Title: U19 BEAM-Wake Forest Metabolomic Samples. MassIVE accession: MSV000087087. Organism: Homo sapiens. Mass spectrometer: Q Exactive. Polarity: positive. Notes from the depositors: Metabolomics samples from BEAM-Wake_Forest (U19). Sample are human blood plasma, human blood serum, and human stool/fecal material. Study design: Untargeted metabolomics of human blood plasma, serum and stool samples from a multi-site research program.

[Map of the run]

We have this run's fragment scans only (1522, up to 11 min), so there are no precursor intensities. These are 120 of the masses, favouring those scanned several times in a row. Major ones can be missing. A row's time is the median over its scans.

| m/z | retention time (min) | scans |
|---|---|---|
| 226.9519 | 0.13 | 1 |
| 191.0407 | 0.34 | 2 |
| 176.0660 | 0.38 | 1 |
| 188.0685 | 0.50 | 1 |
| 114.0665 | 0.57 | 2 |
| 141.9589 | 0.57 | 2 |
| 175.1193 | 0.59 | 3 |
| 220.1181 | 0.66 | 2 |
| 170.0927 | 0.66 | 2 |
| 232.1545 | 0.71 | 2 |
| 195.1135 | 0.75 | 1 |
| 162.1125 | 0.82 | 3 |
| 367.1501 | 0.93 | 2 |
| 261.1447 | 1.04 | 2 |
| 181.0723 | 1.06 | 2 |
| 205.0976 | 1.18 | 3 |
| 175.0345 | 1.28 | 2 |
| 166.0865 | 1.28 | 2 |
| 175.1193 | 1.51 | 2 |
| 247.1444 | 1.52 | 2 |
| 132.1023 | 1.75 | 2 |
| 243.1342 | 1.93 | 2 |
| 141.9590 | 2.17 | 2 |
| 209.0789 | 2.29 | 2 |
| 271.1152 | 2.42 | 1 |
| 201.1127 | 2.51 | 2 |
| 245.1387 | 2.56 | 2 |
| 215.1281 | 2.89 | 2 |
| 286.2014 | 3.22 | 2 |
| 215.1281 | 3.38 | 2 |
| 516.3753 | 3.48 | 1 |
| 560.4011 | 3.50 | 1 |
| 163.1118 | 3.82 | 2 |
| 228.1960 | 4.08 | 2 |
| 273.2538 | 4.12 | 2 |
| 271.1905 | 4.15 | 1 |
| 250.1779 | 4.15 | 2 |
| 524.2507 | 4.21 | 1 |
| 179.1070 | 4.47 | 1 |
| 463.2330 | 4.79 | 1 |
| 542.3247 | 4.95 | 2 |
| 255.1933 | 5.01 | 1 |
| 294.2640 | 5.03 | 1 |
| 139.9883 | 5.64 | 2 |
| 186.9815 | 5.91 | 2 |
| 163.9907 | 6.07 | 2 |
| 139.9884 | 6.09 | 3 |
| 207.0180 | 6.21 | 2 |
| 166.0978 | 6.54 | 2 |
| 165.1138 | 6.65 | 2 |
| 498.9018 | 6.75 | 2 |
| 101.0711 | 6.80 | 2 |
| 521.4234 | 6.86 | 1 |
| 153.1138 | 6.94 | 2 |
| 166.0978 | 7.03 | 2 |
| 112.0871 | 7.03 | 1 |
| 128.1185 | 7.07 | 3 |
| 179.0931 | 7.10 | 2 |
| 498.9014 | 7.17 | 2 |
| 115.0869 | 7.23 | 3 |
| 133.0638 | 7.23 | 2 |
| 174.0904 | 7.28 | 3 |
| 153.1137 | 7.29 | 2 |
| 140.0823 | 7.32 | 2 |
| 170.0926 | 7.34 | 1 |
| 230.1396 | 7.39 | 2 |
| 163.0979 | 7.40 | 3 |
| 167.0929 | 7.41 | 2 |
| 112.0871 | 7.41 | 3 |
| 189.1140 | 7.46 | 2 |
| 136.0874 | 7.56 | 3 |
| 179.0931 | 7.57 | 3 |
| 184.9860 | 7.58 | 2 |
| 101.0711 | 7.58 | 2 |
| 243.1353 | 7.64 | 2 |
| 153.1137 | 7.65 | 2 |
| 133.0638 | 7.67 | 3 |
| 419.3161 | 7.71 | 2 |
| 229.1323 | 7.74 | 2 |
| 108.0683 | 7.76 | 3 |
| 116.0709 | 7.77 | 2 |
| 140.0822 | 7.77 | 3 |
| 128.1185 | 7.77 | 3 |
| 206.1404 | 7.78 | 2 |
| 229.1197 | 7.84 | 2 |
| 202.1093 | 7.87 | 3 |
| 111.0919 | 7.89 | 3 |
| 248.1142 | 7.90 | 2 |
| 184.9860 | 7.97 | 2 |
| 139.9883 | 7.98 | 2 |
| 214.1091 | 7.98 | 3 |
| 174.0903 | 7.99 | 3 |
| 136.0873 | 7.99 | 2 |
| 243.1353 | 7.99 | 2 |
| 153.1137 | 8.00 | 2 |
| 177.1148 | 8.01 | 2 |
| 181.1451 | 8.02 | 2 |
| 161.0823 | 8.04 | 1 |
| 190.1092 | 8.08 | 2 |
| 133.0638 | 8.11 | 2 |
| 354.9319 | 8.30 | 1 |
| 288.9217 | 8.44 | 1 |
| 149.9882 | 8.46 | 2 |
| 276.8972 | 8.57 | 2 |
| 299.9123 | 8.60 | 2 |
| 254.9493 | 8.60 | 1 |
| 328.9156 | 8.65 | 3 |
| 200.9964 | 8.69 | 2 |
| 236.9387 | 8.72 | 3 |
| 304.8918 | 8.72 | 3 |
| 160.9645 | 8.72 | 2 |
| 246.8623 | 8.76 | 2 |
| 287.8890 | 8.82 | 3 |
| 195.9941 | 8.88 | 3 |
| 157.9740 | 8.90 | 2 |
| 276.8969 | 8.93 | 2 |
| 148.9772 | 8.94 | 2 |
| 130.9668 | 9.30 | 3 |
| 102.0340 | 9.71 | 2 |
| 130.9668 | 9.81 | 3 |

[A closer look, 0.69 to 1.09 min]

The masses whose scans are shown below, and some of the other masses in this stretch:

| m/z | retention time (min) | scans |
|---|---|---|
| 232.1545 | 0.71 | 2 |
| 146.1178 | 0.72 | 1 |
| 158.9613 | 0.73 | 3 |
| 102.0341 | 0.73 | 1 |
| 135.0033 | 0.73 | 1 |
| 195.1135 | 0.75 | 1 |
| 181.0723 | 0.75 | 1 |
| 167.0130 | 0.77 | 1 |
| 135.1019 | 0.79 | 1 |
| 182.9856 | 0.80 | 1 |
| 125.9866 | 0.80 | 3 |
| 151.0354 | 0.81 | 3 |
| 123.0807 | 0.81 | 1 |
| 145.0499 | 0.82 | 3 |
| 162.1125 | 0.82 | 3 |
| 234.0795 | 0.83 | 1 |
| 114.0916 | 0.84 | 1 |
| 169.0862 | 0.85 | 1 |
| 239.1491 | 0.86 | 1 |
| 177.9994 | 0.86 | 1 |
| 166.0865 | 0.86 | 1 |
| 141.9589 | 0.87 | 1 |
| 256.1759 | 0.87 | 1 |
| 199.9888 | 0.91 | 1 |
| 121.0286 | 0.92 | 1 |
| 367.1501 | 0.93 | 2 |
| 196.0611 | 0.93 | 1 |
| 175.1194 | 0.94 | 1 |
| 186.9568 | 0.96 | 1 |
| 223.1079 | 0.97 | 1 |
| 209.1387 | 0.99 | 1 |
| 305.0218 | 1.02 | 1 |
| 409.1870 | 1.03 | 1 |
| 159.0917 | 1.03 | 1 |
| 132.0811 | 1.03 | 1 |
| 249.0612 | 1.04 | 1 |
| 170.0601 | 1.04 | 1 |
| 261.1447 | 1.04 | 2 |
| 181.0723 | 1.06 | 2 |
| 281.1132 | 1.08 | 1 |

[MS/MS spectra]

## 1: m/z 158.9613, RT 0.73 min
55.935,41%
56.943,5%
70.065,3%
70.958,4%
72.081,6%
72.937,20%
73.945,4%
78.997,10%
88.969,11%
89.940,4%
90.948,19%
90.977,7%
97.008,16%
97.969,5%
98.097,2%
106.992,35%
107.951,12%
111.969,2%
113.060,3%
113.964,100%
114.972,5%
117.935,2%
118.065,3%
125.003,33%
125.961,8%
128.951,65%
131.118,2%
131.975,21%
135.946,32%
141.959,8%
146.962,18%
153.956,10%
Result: Likely salt cluster ion. Confidence 0.80.

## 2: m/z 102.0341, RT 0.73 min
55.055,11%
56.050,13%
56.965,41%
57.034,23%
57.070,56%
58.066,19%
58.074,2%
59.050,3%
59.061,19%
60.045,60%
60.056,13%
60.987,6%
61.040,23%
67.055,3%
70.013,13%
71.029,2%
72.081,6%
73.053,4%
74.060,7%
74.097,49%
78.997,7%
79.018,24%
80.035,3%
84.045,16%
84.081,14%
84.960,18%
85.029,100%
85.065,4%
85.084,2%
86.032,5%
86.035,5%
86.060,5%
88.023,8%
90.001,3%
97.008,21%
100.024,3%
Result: No annotation.

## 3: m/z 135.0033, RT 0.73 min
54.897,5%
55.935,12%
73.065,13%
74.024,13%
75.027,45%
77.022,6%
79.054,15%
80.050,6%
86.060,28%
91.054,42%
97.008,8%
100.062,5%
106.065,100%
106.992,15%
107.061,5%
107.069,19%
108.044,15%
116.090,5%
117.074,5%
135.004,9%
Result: No annotation.

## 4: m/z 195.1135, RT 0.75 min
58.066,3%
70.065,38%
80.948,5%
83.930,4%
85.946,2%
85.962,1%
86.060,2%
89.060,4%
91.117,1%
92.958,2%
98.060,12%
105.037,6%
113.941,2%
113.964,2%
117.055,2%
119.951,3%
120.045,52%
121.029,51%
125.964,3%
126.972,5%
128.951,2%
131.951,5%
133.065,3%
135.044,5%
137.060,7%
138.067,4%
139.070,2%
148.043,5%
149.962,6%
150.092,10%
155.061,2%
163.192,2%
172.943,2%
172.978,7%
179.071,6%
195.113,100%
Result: C10H15N2O2+; most likely C10H14N2O2 as [M+H]+. No structure assigned. Confidence 0.81.
Possible structures for C10H14N2O2 [M+H]+ (probability):
- O=C1C2CCCN2C(=O)C2CCCN12: 0.53
- C=CCC1NC(=O)C2CCCN2C1=O: 0.04
- other: 0.43
Peaks:
- 58.066 C3H8N+
- 70.065 C4H8N+
- 98.060 C5H8NO+
- 120.045 C7H6NO+
- 121.029 C7H5O2+
- 133.065 C9H9O+
- 135.044 C8H7O2+
- 137.060 C8H9O2+
- 150.092 C9H12NO+
- 195.113 precursor

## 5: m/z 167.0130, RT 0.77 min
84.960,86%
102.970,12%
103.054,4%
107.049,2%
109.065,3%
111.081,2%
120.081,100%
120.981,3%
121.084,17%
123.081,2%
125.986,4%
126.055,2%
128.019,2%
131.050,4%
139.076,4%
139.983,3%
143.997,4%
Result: Likely calcium adduct ion: CaC5H7N2O2+. A better scan would help confirm this. Confidence 0.84.

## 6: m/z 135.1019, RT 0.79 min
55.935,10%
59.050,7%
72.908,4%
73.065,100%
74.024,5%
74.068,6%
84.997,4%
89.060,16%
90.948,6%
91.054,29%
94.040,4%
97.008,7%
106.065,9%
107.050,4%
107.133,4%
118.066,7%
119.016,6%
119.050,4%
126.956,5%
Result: Tentatively 2-(2-Ethoxyethoxy)ethanol, CCOCCOCCO (C6H14O3, [M+H]+). Confidence 0.51. Class: Organooxygen compounds.
Possible structures for C6H14O3 [M+H]+ (probability):
- 2-(2-Ethoxyethoxy)ethanol, CCOCCOCCO: 0.51
- other: 0.49
Peaks:
- 59.050 C3H7O+
- 73.065 C4H9O+
- 89.060 C4H9O2+

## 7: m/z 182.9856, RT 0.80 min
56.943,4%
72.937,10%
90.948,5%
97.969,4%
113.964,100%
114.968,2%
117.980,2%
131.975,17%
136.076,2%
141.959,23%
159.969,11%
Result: Likely inorganic or metal-containing ion. Confidence 0.80.

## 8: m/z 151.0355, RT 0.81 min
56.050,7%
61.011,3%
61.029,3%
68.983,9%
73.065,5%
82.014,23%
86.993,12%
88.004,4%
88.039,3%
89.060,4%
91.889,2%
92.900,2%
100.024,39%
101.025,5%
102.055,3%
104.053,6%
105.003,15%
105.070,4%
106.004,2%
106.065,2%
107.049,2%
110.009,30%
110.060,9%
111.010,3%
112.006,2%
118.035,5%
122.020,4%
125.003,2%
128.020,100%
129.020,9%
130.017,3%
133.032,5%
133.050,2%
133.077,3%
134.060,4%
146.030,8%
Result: Likely magnesium adduct ion: MgC5H7N2O2+. Confidence 0.79.

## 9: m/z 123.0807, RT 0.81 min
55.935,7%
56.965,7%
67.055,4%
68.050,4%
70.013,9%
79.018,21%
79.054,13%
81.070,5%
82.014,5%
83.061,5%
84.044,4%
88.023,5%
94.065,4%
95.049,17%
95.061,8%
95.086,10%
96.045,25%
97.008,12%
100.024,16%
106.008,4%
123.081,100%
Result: C8H11O+; most likely C8H10O as [M+H]+. No structure assigned.

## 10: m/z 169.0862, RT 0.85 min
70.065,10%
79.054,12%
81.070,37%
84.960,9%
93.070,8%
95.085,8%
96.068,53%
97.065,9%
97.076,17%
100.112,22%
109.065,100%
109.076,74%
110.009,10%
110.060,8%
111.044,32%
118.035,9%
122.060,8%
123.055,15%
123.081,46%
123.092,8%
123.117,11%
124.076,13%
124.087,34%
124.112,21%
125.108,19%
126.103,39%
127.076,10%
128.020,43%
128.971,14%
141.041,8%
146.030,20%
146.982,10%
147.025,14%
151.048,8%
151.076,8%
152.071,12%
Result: Mass differences fit CH2O2 to 123.081, C2H4O2 to 109.065. Low-mass fragments fit 151.076 C9H11O2+, 127.076 C7H11O2+, 124.087 C6H10N3+, 124.076 C7H10NO+, 123.092 C7H11N2+, 123.081 C8H11O+, 123.055 C6H7N2O+, 122.060 C7H8NO+, 111.044 C6H7O2+, 110.060 C6H8NO+, 109.076 C6H9N2+, 109.065 C7H9O+, 97.076 C5H9N2+, 97.065 C6H9O+, 95.085 C7H11+, 93.070 C7H9+, 81.070 C6H9+, 79.054 C6H7+.

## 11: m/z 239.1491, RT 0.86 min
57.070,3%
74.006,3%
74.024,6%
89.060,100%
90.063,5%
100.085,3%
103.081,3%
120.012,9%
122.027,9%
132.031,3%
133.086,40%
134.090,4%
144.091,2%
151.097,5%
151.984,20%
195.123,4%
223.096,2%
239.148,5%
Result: [M+H]+ of C10H22O6, probably pentaethylene glycol, OCCOCCOCCOCCOCCO. Confidence 0.71.
Possible structures for C10H22O6 [M+H]+ (probability):
- pentaethylene glycol, OCCOCCOCCOCCOCCO: 0.71
- other: 0.29
Peaks:
- 89.060 C4H9O2+ (piece *CCOCCO)
- 133.086 C6H13O3+ (piece *CCOCCOCCO)
- 151.097 C6H15O4+ (piece *OCCOCCOCCO)
- 239.148 precursor

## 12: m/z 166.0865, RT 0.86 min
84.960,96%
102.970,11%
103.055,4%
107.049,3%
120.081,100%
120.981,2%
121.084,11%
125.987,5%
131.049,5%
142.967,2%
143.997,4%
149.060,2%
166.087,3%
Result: [M+H]+ of C9H11NO2, probably Phenylalanine, NC(Cc1ccccc1)C(=O)O. Much of the strong signal is not assigned to this ion.

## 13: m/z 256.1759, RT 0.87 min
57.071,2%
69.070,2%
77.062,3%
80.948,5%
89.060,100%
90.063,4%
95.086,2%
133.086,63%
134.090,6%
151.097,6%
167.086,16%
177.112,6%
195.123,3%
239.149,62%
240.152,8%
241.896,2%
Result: Appears at about the same time as scan 11, and the two masses fit one molecule, C10H22O6, as [M+H]+ there and [M+NH4]+ here. [M+NH4]+ of C10H22O6, probably pentaethylene glycol, OCCOCCOCCOCCOCCO. Confidence 0.89. Class: Organooxygen compounds.
Possible structures for C10H22O6 [M+NH4]+ (probability):
- pentaethylene glycol, OCCOCCOCCOCCOCCO: 0.89
- other: 0.11
Peaks:
- 89.060 C4H9O2+ (piece *CCOCCO)
- 133.086 C6H13O3+ (piece *CCOCCOCCO)
- 151.097 C6H15O4+ (piece *OCCOCCOCCO)
- 177.112 C8H17O4+ (piece *CCOCCOCCOCCO)
- 239.149 C10H23O6+

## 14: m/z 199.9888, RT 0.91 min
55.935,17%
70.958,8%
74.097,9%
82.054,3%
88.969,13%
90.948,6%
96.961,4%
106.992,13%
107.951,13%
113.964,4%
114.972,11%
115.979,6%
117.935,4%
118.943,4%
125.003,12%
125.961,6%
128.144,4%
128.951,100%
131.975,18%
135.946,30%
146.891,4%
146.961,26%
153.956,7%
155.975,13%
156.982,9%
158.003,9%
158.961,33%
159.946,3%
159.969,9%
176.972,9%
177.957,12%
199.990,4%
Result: Likely inorganic or metal-containing ion. Confidence 0.80.

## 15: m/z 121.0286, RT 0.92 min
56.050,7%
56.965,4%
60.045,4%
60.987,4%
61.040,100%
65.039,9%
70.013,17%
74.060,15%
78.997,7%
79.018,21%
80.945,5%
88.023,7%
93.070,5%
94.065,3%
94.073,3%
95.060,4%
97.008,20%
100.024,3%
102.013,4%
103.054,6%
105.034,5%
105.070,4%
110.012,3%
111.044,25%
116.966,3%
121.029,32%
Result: Ion formula C7H5O2+; adduct and structure open. Possibly formed in the source. Much of the strong signal is not assigned to this ion.

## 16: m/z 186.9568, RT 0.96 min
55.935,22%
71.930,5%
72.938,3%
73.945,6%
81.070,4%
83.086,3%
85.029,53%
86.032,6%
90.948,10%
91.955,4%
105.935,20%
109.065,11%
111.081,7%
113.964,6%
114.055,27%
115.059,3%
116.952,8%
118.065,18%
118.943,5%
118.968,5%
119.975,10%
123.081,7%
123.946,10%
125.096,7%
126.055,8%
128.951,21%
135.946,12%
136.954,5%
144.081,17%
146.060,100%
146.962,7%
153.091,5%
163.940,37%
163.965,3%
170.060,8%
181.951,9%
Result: Likely inorganic or metal-containing ion. Confidence 0.80.

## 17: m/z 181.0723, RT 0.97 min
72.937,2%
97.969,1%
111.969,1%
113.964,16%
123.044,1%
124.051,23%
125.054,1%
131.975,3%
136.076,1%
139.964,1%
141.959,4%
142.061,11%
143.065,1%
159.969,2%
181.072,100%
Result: [M+H]+ of C7H8N4O2, probably Theophylline, Cn1c(=O)c2[nH]cnc2n(C)c1=O. Confidence 0.85. Class: Imidazopyrimidines.
Possible structures for C7H8N4O2 [M+H]+ (probability):
- Theophylline, Cn1c(=O)c2[nH]cnc2n(C)c1=O: 0.85
- Paraxanthine, Cn1c(O)nc2ncn(C)c2c1=O: 0.07
- other: 0.08
Peaks:
- 124.051 C5H6N3O+
- 142.061 C5H8N3O2+
- 181.072 precursor

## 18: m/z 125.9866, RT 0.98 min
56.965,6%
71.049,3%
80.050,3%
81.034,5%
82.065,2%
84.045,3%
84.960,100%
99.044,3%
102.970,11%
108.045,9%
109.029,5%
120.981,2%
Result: Likely calcium adduct ion: CaC3H4NO2+. Confidence 0.65.

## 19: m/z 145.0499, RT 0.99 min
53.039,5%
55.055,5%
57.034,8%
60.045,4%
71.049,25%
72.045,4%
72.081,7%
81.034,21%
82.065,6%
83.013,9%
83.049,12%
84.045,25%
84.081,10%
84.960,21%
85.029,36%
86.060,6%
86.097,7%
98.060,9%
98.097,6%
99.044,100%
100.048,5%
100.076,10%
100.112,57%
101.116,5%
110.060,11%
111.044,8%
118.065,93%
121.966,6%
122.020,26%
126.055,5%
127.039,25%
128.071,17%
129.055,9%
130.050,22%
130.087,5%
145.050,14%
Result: Mass differences fit H2O to 127.039, CH2O2 to 99.044, C2H4O2 to 85.029, C2H2O3 to 71.049. Low-mass fragments fit 129.055 C6H9O3+, 127.039 C6H7O3+, 111.044 C6H7O2+, 110.060 C6H8NO+, 99.044 C5H7O2+, 85.029 C4H5O2+, 84.045 C4H6NO+, 83.049 C5H7O+, 83.013 C4H3O2+, 82.065 C5H8N+, 81.034 C5H5O+, 71.049 C4H7O+, 57.034 C3H5O+, 55.055 C4H7+. Possible markers: 84.045 (glutamate or glutamine fragment).

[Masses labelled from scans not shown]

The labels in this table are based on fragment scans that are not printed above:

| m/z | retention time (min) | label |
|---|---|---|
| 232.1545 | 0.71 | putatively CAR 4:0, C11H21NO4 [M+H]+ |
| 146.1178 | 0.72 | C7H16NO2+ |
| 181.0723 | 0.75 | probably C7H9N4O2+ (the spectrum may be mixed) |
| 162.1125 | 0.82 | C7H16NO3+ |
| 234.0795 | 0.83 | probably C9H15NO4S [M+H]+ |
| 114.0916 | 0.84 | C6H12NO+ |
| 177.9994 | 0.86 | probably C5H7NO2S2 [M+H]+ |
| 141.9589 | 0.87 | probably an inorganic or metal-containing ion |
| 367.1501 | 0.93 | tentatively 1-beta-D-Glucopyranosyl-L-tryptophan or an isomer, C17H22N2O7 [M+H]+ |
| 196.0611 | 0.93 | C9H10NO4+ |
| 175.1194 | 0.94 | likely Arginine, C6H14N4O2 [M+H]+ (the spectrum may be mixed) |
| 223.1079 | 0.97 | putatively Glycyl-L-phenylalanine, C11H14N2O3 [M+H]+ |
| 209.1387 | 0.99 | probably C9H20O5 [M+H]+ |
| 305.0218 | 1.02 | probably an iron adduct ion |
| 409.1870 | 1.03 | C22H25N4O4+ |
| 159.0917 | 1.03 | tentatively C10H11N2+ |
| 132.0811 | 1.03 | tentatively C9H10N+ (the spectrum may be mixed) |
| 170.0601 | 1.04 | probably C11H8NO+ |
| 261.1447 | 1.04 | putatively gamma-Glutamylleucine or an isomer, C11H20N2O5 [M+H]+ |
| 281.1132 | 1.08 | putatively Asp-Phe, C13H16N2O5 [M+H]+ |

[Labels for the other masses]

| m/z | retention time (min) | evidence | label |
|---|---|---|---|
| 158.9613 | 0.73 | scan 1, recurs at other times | probably a salt cluster ion (perhaps background, or a peak's tail) |
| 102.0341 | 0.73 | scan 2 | unknown |
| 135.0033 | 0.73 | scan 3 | unknown |
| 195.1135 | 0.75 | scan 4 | probably C10H14N2O2 [M+H]+ |
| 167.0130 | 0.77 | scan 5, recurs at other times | probably a calcium adduct ion (perhaps background, or a peak's tail) |
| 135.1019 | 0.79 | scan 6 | tentatively 2-(2-Ethoxyethoxy)ethanol, C6H14O3 [M+H]+, usually a lab contaminant |
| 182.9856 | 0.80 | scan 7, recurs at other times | probably an inorganic or metal-containing ion (perhaps background, or a peak's tail) |
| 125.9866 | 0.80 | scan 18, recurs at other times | probably a calcium adduct ion (perhaps background, or a peak's tail) |
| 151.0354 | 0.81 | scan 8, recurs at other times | probably a magnesium adduct ion (perhaps background, or a peak's tail) |
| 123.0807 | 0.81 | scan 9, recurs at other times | probably C8H10O [M+H]+ (perhaps background, or a peak's tail) |
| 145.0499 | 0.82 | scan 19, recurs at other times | unknown (perhaps background, or a peak's tail) |
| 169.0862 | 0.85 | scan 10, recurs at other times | unknown (perhaps background, or a peak's tail) |
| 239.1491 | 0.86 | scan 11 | likely pentaethylene glycol, C10H22O6 [M+H]+, usually a lab contaminant |
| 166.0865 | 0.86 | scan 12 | likely Phenylalanine, C9H11NO2 [M+H]+ (the spectrum may be mixed) |
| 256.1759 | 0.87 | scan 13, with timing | probably [M+NH4]+ of the molecule that gives 239.1491 (likely pentaethylene glycol), usually a lab contaminant |
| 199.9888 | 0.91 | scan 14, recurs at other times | probably an inorganic or metal-containing ion (perhaps background, or a peak's tail) |
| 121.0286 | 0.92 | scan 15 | probably C7H5O2+ (the spectrum may be mixed) |
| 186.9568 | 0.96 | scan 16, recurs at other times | probably an inorganic or metal-containing ion (perhaps background, or a peak's tail) |
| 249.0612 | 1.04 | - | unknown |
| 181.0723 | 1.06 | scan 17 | likely Theophylline, C7H8N4O2 [M+H]+ |

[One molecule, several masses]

- At 0.86 min, 2 masses probably come from one molecule, likely pentaethylene glycol (C10H22O6), usually a lab contaminant: 239.1491 [M+H]+ and 256.1759 [M+NH4]+.